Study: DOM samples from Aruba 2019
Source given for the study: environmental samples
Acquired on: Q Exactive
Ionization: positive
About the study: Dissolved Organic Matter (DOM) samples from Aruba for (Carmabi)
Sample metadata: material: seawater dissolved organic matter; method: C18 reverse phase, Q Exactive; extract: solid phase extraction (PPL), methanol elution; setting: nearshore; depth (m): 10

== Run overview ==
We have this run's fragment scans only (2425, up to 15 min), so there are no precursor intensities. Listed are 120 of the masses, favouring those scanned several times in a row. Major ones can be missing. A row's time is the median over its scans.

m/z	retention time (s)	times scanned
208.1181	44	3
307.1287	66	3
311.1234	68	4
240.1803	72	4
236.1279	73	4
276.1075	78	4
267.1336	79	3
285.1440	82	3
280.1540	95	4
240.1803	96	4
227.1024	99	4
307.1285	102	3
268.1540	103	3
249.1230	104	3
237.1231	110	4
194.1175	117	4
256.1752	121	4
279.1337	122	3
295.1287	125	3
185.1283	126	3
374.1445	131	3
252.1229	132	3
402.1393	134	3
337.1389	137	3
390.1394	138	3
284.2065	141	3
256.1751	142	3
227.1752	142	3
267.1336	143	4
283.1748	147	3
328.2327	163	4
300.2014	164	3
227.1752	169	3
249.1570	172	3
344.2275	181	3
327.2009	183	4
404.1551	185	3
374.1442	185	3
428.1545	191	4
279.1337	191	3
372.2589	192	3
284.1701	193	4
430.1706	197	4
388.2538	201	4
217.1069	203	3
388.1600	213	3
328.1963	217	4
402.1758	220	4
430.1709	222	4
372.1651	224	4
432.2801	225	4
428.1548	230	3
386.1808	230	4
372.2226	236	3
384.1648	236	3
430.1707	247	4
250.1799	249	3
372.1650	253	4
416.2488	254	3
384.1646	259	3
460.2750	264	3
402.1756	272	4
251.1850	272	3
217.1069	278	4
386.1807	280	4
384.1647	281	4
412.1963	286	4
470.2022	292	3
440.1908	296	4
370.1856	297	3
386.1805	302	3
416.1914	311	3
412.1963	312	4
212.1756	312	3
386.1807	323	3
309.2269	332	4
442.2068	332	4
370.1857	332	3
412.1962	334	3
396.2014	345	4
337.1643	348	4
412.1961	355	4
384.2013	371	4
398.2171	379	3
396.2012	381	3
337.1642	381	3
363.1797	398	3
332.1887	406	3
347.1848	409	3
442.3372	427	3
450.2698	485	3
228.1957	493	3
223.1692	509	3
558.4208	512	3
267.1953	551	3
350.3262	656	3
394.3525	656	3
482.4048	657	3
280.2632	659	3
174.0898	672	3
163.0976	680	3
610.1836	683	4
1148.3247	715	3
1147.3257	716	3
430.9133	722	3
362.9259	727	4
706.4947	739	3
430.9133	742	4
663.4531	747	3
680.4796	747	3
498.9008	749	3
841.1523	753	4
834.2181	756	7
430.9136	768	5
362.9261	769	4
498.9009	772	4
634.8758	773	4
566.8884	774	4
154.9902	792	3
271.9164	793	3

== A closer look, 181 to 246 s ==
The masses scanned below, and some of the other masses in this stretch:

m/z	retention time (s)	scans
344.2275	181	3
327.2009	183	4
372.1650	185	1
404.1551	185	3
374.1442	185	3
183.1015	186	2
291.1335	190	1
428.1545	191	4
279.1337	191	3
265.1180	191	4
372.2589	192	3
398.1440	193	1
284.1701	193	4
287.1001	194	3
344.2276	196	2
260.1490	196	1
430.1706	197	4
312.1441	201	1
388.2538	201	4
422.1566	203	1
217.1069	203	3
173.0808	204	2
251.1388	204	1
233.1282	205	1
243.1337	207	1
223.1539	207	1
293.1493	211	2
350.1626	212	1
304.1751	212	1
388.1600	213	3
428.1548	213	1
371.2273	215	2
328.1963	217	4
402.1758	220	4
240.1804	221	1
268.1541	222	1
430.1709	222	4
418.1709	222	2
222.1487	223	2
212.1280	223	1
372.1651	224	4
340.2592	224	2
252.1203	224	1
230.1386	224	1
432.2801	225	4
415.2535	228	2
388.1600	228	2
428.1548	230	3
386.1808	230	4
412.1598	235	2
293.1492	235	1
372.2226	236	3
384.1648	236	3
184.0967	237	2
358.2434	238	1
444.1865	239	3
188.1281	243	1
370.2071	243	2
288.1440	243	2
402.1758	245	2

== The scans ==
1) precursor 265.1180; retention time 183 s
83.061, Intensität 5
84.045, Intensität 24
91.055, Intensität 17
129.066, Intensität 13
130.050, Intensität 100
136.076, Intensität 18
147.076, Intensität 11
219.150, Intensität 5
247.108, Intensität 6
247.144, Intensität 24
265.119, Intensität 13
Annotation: Level 2: Phenylacetylglutamine | C13H16N2O4 | [M+H]+ | N=C(O)CCC(N=C(O)Cc1ccccc1)C(=O)O.
Peaks: m/z 265.119 C13H17N2O4+ (precursor); m/z 247.108 C13H15N2O3+ loss of H2O; m/z 147.076 C5H11N2O3+; m/z 136.076 C8H10NO+ (piece *N=C(O)Cc1ccccc1); m/z 130.050 C5H8NO3+ (piece *C(CCC(=N)O)C(=O)O); m/z 129.066 C5H9N2O2+; m/z 91.055 C7H7+ benzyl/tropylium; m/z 84.045 C4H6NO+; m/z 83.061 C4H7N2+

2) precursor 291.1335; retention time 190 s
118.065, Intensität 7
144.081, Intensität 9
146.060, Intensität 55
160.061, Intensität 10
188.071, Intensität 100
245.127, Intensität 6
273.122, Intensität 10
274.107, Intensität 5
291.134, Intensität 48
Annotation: The ion is C15H19N2O4+. (p = 1.00).
Peaks: m/z 291.134 C15H19N2O4+ (precursor); m/z 274.107 C15H16NO4+ loss of NH3; m/z 188.071 C11H10NO2+; m/z 160.061 C6H10NO4+; m/z 146.060 C9H8NO+; m/z 144.081 C10H10N+; m/z 118.065 C8H8N+

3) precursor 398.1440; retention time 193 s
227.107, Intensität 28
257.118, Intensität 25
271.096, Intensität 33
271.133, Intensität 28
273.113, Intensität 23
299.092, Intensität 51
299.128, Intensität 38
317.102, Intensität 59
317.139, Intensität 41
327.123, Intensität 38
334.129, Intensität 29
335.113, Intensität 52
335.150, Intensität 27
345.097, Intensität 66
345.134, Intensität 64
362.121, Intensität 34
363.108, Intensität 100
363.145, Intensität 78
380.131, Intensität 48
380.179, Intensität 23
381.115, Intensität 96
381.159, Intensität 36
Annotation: The ion is C18H24NO9+. (p = 0.95).
Peaks: m/z 363.108 C18H19O8+ loss of H2O + NH3; m/z 345.097 C18H17O7+ loss of 2 H2O + NH3; m/z 335.113 C17H19O7+ loss of CH5NO2; m/z 334.129 C17H20NO6+ loss of CH2O2 + H2O; m/z 317.102 C17H17O6+; m/z 299.092 C17H15O5+; m/z 273.113 C16H17O4+; m/z 271.133 C17H19O3+; m/z 271.096 C16H15O4+; m/z 257.118 C16H17O3+; m/z 227.107 C15H15O2+

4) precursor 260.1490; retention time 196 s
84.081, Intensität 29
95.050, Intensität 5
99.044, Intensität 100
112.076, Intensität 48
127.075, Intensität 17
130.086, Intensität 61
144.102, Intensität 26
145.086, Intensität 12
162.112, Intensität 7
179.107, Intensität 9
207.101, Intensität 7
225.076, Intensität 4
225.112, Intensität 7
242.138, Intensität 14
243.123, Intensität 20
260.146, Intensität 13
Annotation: The ion is C12H22NO5+. (p = 0.99).
Peaks: m/z 243.123 C12H19O5+ loss of NH3; m/z 242.138 C12H20NO4+ loss of H2O; m/z 225.112 C12H17O4+ loss of H2O + NH3; m/z 207.101 C12H15O3+ loss of 2 H2O + NH3; m/z 179.107 C11H15O2+; m/z 162.112 C7H16NO3+ loss of C5H6O2; m/z 145.086 C7H13O3+; m/z 127.075 C7H11O2+; m/z 99.044 C5H7O2+; m/z 95.050 C6H7O+

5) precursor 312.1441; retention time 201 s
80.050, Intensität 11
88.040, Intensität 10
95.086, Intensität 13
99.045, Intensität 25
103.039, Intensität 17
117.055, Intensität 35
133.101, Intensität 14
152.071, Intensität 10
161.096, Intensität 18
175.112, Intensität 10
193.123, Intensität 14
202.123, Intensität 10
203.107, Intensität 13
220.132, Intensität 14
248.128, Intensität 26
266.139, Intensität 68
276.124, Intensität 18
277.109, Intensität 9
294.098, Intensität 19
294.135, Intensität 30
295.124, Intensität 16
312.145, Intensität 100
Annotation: C15H22NO6+; most likely C15H21NO6 as [M+H]+. No structure assigned. (p = 0.97).
Peaks: m/z 312.145 C15H22NO6+ (precursor); m/z 294.135 C15H20NO5+ loss of H2O; m/z 266.139 C14H20NO4+ loss of CH2O2; m/z 248.128 C14H18NO3+ loss of CH2O2 + H2O; m/z 203.107 C13H15O2+; m/z 202.123 C13H16NO+; m/z 193.123 C12H17O2+; m/z 175.112 C12H15O+; m/z 161.096 C11H13O+; m/z 152.071 C8H10NO2+; m/z 133.101 C10H13+; m/z 117.055 C5H9O3+; m/z 103.039 C4H7O3+; m/z 99.045 C5H7O2+; m/z 95.086 C7H11+; m/z 88.040 C3H6NO2+; m/z 80.050 C5H6N+
Candidates for C15H21NO6 [M+H]+, with the chance of each: Domoic acid, CC(=CC=CC(C)C(=O)O)C1CNC(C(=O)O)C1CC(=O)O (11%); not listed (89%)

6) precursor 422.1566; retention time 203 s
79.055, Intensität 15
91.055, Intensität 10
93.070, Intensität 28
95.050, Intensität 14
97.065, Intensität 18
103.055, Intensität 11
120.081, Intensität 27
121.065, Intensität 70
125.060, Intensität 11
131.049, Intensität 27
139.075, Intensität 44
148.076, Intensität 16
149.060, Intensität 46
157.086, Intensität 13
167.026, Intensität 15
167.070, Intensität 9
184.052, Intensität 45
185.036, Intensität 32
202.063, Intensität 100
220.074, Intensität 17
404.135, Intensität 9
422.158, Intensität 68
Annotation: Low-mass fragments fit 167.070 C9H11O3+, 157.086 C8H13O3+, 139.075 C8H11O2+, 125.060 C7H9O2+, 121.065 C8H9O+, 120.081 C8H10N+, 103.055 C8H7+, 97.065 C6H9O+, 95.050 C6H7O+, 93.070 C7H9+, 91.055 C7H7+. Often a marker: 120.081 (phenylalanine immonium); isomers are possible.

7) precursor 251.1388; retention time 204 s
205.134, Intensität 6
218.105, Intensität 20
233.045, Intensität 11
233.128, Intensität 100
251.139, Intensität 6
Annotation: The ion is C13H19N2O3+. (p = 0.99).
Peaks: m/z 251.139 C13H19N2O3+ (precursor); m/z 233.128 C13H17N2O2+ loss of H2O; m/z 218.105 C12H14N2O2+•; m/z 205.134 C12H17N2O+ loss of CH2O2

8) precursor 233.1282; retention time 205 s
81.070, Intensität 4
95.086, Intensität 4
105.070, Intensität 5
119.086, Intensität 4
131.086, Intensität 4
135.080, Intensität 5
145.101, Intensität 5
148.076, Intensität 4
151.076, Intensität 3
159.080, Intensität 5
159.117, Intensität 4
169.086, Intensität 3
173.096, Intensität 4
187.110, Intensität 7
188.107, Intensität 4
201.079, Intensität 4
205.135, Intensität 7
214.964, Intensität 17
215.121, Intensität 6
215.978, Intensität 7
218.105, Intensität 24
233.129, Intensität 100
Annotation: Ion formula probably C13H17N2O2+. (p = 0.86).
Peaks: m/z 233.129 C13H17N2O2+ (precursor); m/z 218.105 C12H14N2O2+•; m/z 201.079 C12H11NO2+•; m/z 188.107 C12H14NO+ loss of CH3NO; m/z 173.096 C12H13O+ loss of CH4N2O; m/z 159.117 C12H15+ loss of CH2N2O2; m/z 159.080 C11H11O+ loss of C2H6N2O; m/z 151.076 C9H11O2+ loss of C4H6N2; m/z 148.076 C9H10NO+ loss of C4H7NO; m/z 145.101 C11H13+ loss of C2H4N2O2; m/z 135.080 C9H11O+ loss of C4H6N2O; m/z 131.086 C10H11+; m/z 119.086 C9H11+; m/z 105.070 C8H9+; m/z 95.086 C7H11+; m/z 81.070 C6H9+

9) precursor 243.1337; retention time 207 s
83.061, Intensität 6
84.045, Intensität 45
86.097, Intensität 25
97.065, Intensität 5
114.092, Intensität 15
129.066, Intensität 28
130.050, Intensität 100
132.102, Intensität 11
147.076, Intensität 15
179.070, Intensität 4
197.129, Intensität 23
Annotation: The ion is C11H19N2O4+. (p = 1.00). Likely class: Carboxylic acids and derivatives.
Peaks: m/z 197.129 C10H17N2O2+ loss of CH2O2; m/z 179.070 C10H11O3+; m/z 147.076 C5H11N2O3+ loss of C6H8O; m/z 132.102 C6H14NO2+; m/z 130.050 C5H8NO3+; m/z 129.066 C5H9N2O2+; m/z 114.092 C6H12NO+; m/z 97.065 C6H9O+; m/z 86.097 C5H12N+; m/z 84.045 C4H6NO+; m/z 83.061 C4H7N2+

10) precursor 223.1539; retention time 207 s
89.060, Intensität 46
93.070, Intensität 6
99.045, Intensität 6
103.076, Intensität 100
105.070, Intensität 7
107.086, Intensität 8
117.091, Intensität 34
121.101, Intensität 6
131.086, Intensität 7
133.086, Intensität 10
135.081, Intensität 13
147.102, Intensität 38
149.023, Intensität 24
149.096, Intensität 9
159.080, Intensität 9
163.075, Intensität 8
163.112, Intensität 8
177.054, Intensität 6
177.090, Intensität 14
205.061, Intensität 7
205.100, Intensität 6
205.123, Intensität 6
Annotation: C10H23O5+; most likely C10H22O5 as [M+H]+. No structure assigned. (p = 0.95).
Peaks: m/z 147.102 C7H15O3+ loss of C3H8O2; m/z 135.081 C9H11O+; m/z 133.086 C6H13O3+ loss of C4H10O2; m/z 121.101 C9H13+; m/z 117.091 C6H13O2+; m/z 107.086 C8H11+; m/z 105.070 C8H9+; m/z 103.076 C5H11O2+; m/z 99.045 C5H7O2+; m/z 93.070 C7H9+; m/z 89.060 C4H9O2+
Candidates for C10H22O5 [M+H]+, with the chance of each: Tetraglyme, COCCOCCOCCOCCOC (6%); 3,6,9,12-Tetraoxatetradecan-1-ol, CCOCCOCCOCCOCCO (4%); not listed (90%)

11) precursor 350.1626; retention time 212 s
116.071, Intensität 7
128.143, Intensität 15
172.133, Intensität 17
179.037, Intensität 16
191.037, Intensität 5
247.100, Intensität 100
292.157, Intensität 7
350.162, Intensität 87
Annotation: C18H25ClN3O2+; most likely C18H24ClN3O2 as [M+H]+. No structure assigned. (p = 0.97). Likely class: Quinolines and derivatives.
Peaks: m/z 350.162 C18H25ClN3O2+ (precursor); m/z 292.157 C16H23ClN3+ loss of C2H2O2; m/z 247.100 C14H16ClN2+; m/z 191.037 C10H8ClN2+; m/z 179.037 C9H8ClN2+; m/z 172.133 C9H18NO2+; m/z 128.143 C8H18N+; m/z 116.071 C5H10NO2+
Candidates for C18H24ClN3O2 [M+H]+, with the chance of each: CCN(CCCC(C)Nc1ccnc2cc(Cl)ccc12)CC(=O)O (in silico) (19%); not listed (81%)

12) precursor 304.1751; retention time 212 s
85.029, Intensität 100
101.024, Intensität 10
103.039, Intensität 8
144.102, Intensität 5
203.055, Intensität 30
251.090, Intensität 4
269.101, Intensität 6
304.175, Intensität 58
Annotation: Fragments are those of a acylcarnitine. Mass fits CAR 7:1;O2, C14H25NO6, as [M+H]+.
Peaks: m/z 304.175 C14H26NO6+ (precursor); m/z 203.055 C8H11O6+; m/z 144.102 C7H14NO2+; m/z 103.039 C4H7O3+; m/z 101.024 C4H5O3+; m/z 85.029 C4H5O2+

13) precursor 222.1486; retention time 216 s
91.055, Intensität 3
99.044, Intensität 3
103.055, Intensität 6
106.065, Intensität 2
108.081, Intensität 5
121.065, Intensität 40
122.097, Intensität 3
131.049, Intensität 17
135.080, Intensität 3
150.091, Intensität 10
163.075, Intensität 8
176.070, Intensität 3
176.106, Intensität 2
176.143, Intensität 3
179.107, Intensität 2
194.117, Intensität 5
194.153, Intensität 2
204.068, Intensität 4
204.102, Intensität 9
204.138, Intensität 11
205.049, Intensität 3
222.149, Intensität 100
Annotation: The ion is C13H20NO2+. (p = 0.99).
Peaks: m/z 222.149 C13H20NO2+ (precursor); m/z 204.138 C13H18NO+ loss of H2O; m/z 194.153 C12H20NO+ loss of CO; m/z 194.117 C11H16NO2+ loss of C2H4; m/z 179.107 C11H15O2+ loss of C2H5N; m/z 176.143 C12H18N+ loss of CH2O2; m/z 163.075 C10H11O2+ loss of C3H9N; m/z 150.091 C9H12NO+ loss of C4H8O; m/z 135.080 C9H11O+ loss of C4H9NO; m/z 122.097 C8H12N+; m/z 121.065 C8H9O+; m/z 108.081 C7H10N+; m/z 106.065 C7H8N+; m/z 103.055 C8H7+; m/z 99.044 C5H7O2+; m/z 91.055 C7H7+

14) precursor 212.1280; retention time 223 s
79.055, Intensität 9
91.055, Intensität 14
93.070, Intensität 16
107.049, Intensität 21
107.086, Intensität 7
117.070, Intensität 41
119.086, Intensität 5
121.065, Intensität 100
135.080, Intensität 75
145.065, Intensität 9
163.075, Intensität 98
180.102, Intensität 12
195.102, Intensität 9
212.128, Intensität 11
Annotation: The ion is C11H18NO3+. (p = 1.00).
Peaks: m/z 212.128 C11H18NO3+ (precursor); m/z 195.102 C11H15O3+ loss of NH3; m/z 180.102 C10H14NO2+ loss of CH4O; m/z 163.075 C10H11O2+; m/z 145.065 C10H9O+; m/z 135.080 C9H11O+ loss of C2H7NO2; m/z 121.065 C8H9O+ loss of C3H9NO2; m/z 119.086 C9H11+ loss of C2H7NO3; m/z 117.070 C9H9+; m/z 107.086 C8H11+; m/z 107.049 C7H7O+; m/z 93.070 C7H9+; m/z 91.055 C7H7+; m/z 79.055 C6H7+

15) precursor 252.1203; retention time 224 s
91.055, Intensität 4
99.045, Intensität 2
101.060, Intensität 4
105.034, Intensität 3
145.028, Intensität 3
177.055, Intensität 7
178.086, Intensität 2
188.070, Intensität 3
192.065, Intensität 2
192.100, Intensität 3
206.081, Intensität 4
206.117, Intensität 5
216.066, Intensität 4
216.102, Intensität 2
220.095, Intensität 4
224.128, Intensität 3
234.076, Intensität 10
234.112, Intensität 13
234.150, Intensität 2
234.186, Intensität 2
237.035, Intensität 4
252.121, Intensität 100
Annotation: The ion is C11H19NNaO4+. Another ion of the same compound would help confirm this.

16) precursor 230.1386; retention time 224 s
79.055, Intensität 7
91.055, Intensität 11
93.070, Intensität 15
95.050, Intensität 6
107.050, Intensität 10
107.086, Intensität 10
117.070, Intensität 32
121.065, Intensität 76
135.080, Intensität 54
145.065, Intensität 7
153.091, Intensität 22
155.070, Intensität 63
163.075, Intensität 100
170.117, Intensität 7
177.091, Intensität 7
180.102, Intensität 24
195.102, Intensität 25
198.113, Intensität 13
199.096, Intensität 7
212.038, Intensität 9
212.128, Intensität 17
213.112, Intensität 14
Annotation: The ion is C11H20NO4+. (p = 0.99).
Peaks: m/z 213.112 C11H17O4+ loss of NH3; m/z 212.128 C11H18NO3+ loss of H2O; m/z 199.096 C10H15O4+ loss of CH5N; m/z 198.113 C10H16NO3+ loss of CH4O; m/z 195.102 C11H15O3+ loss of H2O + NH3; m/z 180.102 C10H14NO2+; m/z 177.091 C11H13O2+ loss of 2 H2O + NH3; m/z 170.117 C9H16NO2+ loss of C2H4O2; m/z 163.075 C10H11O2+; m/z 155.070 C8H11O3+ loss of C3H9NO; m/z 153.091 C9H13O2+ loss of C2H7NO2; m/z 145.065 C10H9O+; m/z 135.080 C9H11O+; m/z 121.065 C8H9O+; m/z 117.070 C9H9+; m/z 107.086 C8H11+; m/z 107.050 C7H7O+; m/z 95.050 C6H7O+; m/z 93.070 C7H9+; m/z 91.055 C7H7+; m/z 79.055 C6H7+

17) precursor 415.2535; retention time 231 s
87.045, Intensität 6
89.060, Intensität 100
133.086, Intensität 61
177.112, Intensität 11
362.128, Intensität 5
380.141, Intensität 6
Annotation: Likely Nonaethylene glycol, OCCOCCOCCOCCOCCOCCOCCOCCOCCO (C18H38O10, [M+H]+). (p = 0.89). Likely class: Organooxygen compounds.
Peaks: m/z 177.112 C8H17O4+ (piece *CCOCCOCCOCCO); m/z 133.086 C6H13O3+ (piece *CCOCCOCCO); m/z 89.060 C4H9O2+ (piece *CCOCCO); m/z 87.045 C4H7O2+
Candidates for C18H38O10 [M+H]+, with the chance of each: Nonaethylene glycol, OCCOCCOCCOCCOCCOCCOCCOCCOCCO (89%); not listed (11%)

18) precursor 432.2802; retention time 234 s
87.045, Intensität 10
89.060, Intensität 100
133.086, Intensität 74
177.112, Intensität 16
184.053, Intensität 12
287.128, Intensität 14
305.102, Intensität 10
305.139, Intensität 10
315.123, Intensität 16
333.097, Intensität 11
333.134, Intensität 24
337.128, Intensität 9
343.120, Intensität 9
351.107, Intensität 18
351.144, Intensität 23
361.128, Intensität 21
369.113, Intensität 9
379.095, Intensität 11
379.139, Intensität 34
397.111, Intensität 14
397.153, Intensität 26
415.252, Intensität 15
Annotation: Appears at about the same time as scan 17, and together they fit one molecule, C18H38O10, as [M+H]+ there and [M+NH4]+ here. [M+NH4]+ of C18H38O10; probably Nonaethylene glycol, OCCOCCOCCOCCOCCOCCOCCOCCOCCO or a near isomer.

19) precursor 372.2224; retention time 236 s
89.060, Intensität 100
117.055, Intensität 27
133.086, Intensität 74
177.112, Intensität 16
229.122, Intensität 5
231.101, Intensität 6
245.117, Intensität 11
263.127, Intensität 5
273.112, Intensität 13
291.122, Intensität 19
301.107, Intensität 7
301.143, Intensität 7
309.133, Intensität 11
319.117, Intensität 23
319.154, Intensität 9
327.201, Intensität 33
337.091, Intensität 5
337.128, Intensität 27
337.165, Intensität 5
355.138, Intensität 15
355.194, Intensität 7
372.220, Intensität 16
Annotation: C15H34NO9+; most likely C15H30O9 as [M+NH4]+. No structure assigned. (p = 0.92).
Peaks: m/z 372.220 C15H34NO9+ (precursor); m/z 327.201 C14H31O8+ loss of CH3NO; m/z 177.112 C8H17O4+; m/z 133.086 C6H13O3+; m/z 117.055 C5H9O3+; m/z 89.060 C4H9O2+
Candidates for C15H30O9 [M+NH4]+, with the chance of each: O=C(O)CCOCCOCCOCCOCCOCCOCCO (11%); O=COCCOCCOCCOCCOCCOCCOCCO (in silico) (10%); not listed (79%)

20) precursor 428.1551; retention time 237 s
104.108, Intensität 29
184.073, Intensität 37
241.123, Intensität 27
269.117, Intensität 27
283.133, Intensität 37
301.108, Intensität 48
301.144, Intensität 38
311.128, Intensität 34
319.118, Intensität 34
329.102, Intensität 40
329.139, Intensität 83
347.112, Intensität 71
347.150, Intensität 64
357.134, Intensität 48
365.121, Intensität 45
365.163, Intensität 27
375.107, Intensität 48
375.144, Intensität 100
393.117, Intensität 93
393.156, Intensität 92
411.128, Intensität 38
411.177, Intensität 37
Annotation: Mass differences fit NH3 to 411.128. Low-mass fragments fit 104.108 C5H14NO+. Often a marker: 104.108 (choline); isomers are possible.

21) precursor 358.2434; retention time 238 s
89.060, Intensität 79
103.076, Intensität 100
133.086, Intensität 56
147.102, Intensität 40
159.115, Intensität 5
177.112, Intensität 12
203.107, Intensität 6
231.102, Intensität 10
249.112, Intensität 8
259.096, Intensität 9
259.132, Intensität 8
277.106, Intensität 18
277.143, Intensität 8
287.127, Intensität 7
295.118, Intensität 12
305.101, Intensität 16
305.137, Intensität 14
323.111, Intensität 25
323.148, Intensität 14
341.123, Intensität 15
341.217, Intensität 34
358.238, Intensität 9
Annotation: [M+NH4]+ of C15H32O8; a weak lead is COCCOCCOCCOCCOCCOCCOCCO or something close to it. (p = 0.51). Likely class: Organooxygen compounds.
Peaks: m/z 341.217 C15H33O8+ loss of NH3; m/z 177.112 C8H17O4+; m/z 147.102 C7H15O3+; m/z 133.086 C6H13O3+; m/z 103.076 C5H11O2+; m/z 89.060 C4H9O2+
Candidates for C15H32O8 [M+NH4]+, with the chance of each: COCCOCCOCCOCCOCCOCCOCCO (40%); not listed (60%)

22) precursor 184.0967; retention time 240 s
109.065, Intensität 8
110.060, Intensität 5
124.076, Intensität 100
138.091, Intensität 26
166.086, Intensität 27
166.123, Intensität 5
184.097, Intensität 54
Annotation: The ion is C9H14NO3+. (p = 1.00).
Peaks: m/z 184.097 C9H14NO3+ (precursor); m/z 166.086 C9H12NO2+ loss of H2O; m/z 138.091 C8H12NO+ loss of CH2O2; m/z 124.076 C7H10NO+ loss of C2H4O2; m/z 110.060 C6H8NO+ loss of C3H6O2; m/z 109.065 C7H9O+ loss of C2H5NO2

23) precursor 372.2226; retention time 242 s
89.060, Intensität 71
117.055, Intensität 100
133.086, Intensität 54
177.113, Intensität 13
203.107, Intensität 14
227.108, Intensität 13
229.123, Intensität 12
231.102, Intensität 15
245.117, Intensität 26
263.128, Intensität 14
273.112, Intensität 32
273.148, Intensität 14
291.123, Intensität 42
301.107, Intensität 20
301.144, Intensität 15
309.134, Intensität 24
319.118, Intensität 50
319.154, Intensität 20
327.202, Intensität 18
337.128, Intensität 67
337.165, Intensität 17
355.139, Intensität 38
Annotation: [M+NH4]+ of C15H30O9; a weak lead is COC(=O)COCCOCCOCCOCCOCCOCCO or something close to it. Much of the strong signal is not assigned to this ion.

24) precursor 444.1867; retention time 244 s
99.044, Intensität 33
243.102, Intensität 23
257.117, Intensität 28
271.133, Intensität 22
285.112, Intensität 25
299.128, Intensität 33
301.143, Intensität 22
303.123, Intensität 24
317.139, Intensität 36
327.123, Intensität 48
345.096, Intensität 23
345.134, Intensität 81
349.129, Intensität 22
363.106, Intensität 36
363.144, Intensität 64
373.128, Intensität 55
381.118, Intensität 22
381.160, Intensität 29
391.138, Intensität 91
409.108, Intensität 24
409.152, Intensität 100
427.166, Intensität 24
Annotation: C20H30NO10+; most likely C20H26O10 as [M+NH4]+. No structure assigned. (p = 0.96).
Peaks: m/z 391.138 C20H23O8+ loss of 2 H2O + NH3; m/z 381.118 C18H21O9+; m/z 373.128 C20H21O7+; m/z 363.144 C19H23O7+; m/z 349.129 C18H21O7+; m/z 345.134 C19H21O6+; m/z 345.096 C18H17O7+; m/z 327.123 C19H19O5+; m/z 317.139 C18H21O5+; m/z 303.123 C17H19O5+; m/z 301.143 C18H21O4+; m/z 299.128 C18H19O4+; m/z 285.112 C17H17O4+; m/z 271.133 C17H19O3+; m/z 243.102 C15H15O3+; m/z 99.044 C5H7O2+

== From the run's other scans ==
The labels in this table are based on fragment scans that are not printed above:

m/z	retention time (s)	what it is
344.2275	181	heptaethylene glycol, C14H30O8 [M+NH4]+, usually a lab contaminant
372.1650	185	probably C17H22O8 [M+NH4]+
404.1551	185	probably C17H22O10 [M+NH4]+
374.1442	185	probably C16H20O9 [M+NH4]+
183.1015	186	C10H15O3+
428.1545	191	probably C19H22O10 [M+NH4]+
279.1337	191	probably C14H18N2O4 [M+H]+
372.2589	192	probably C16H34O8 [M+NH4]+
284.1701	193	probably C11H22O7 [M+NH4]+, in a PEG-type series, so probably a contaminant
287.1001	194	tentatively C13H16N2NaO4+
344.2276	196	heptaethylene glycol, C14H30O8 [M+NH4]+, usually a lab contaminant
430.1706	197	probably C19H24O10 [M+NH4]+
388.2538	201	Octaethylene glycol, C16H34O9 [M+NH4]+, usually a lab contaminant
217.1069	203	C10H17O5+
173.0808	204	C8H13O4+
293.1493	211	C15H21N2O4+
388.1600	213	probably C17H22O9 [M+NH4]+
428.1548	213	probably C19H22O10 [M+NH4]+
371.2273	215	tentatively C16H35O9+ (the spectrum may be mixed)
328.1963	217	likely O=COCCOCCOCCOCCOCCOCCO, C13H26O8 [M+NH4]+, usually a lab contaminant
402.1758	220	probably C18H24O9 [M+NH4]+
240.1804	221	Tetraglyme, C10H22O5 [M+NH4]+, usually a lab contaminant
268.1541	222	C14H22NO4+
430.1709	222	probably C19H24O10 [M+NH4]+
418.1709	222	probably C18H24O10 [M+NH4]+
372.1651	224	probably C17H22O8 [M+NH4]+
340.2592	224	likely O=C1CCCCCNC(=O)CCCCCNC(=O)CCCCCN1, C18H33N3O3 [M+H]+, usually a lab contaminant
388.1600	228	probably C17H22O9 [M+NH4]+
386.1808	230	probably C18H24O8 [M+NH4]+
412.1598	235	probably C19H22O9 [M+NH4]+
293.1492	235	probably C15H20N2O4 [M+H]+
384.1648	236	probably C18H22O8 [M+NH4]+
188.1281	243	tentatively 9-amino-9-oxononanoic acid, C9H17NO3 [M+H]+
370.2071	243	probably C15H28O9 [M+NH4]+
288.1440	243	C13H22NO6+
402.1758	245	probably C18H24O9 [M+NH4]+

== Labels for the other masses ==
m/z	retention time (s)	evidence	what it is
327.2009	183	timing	probably [M+H]+ of the molecule that gives 344.2275 (heptaethylene glycol), usually a lab contaminant
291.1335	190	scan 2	C15H19N2O4+
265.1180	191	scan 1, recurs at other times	putatively Phenylacetylglutamine, C13H16N2O4 [M+H]+ (perhaps background, or a peak's tail)
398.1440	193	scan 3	C18H24NO9+
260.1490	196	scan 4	C12H22NO5+
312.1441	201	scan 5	probably C15H21NO6 [M+H]+
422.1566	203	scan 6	unknown
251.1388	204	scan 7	C13H19N2O3+
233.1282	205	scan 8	tentatively C13H17N2O2+
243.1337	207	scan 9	C11H19N2O4+
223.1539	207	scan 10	probably C10H22O5 [M+H]+
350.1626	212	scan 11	probably C18H24ClN3O2 [M+H]+
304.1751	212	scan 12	CAR 7:1;O2, C14H25NO6 [M+H]+
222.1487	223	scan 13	C13H20NO2+
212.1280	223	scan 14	C11H18NO3+
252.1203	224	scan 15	probably C11H19NNaO4+
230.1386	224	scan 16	C11H20NO4+
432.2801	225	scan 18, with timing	probably [M+NH4]+ of the molecule that gives 415.2535 (likely Nonaethylene glycol), usually a lab contaminant
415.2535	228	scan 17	likely Nonaethylene glycol, C18H38O10 [M+H]+, usually a lab contaminant
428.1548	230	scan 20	unknown
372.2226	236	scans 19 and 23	tentatively COC(=O)COCCOCCOCCOCCOCCOCCO or an isomer, C15H30O9 [M+NH4]+ (the spectrum may be mixed), usually a lab contaminant
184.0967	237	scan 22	C9H14NO3+
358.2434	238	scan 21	tentatively COCCOCCOCCOCCOCCOCCOCCO or an isomer, C15H32O8 [M+NH4]+, usually a lab contaminant
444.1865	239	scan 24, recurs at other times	probably C20H26O10 [M+NH4]+ (perhaps background, or a peak's tail)

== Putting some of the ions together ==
- At 181 s, 2 masses probably come from one molecule, heptaethylene glycol (C14H30O8), usually a lab contaminant: 344.2275 [M+NH4]+ and 327.2009 [M+H]+.
- At 228 s, 2 masses probably come from one molecule, likely Nonaethylene glycol (C18H38O10), usually a lab contaminant: 415.2535 [M+H]+ and 432.2801 [M+NH4]+.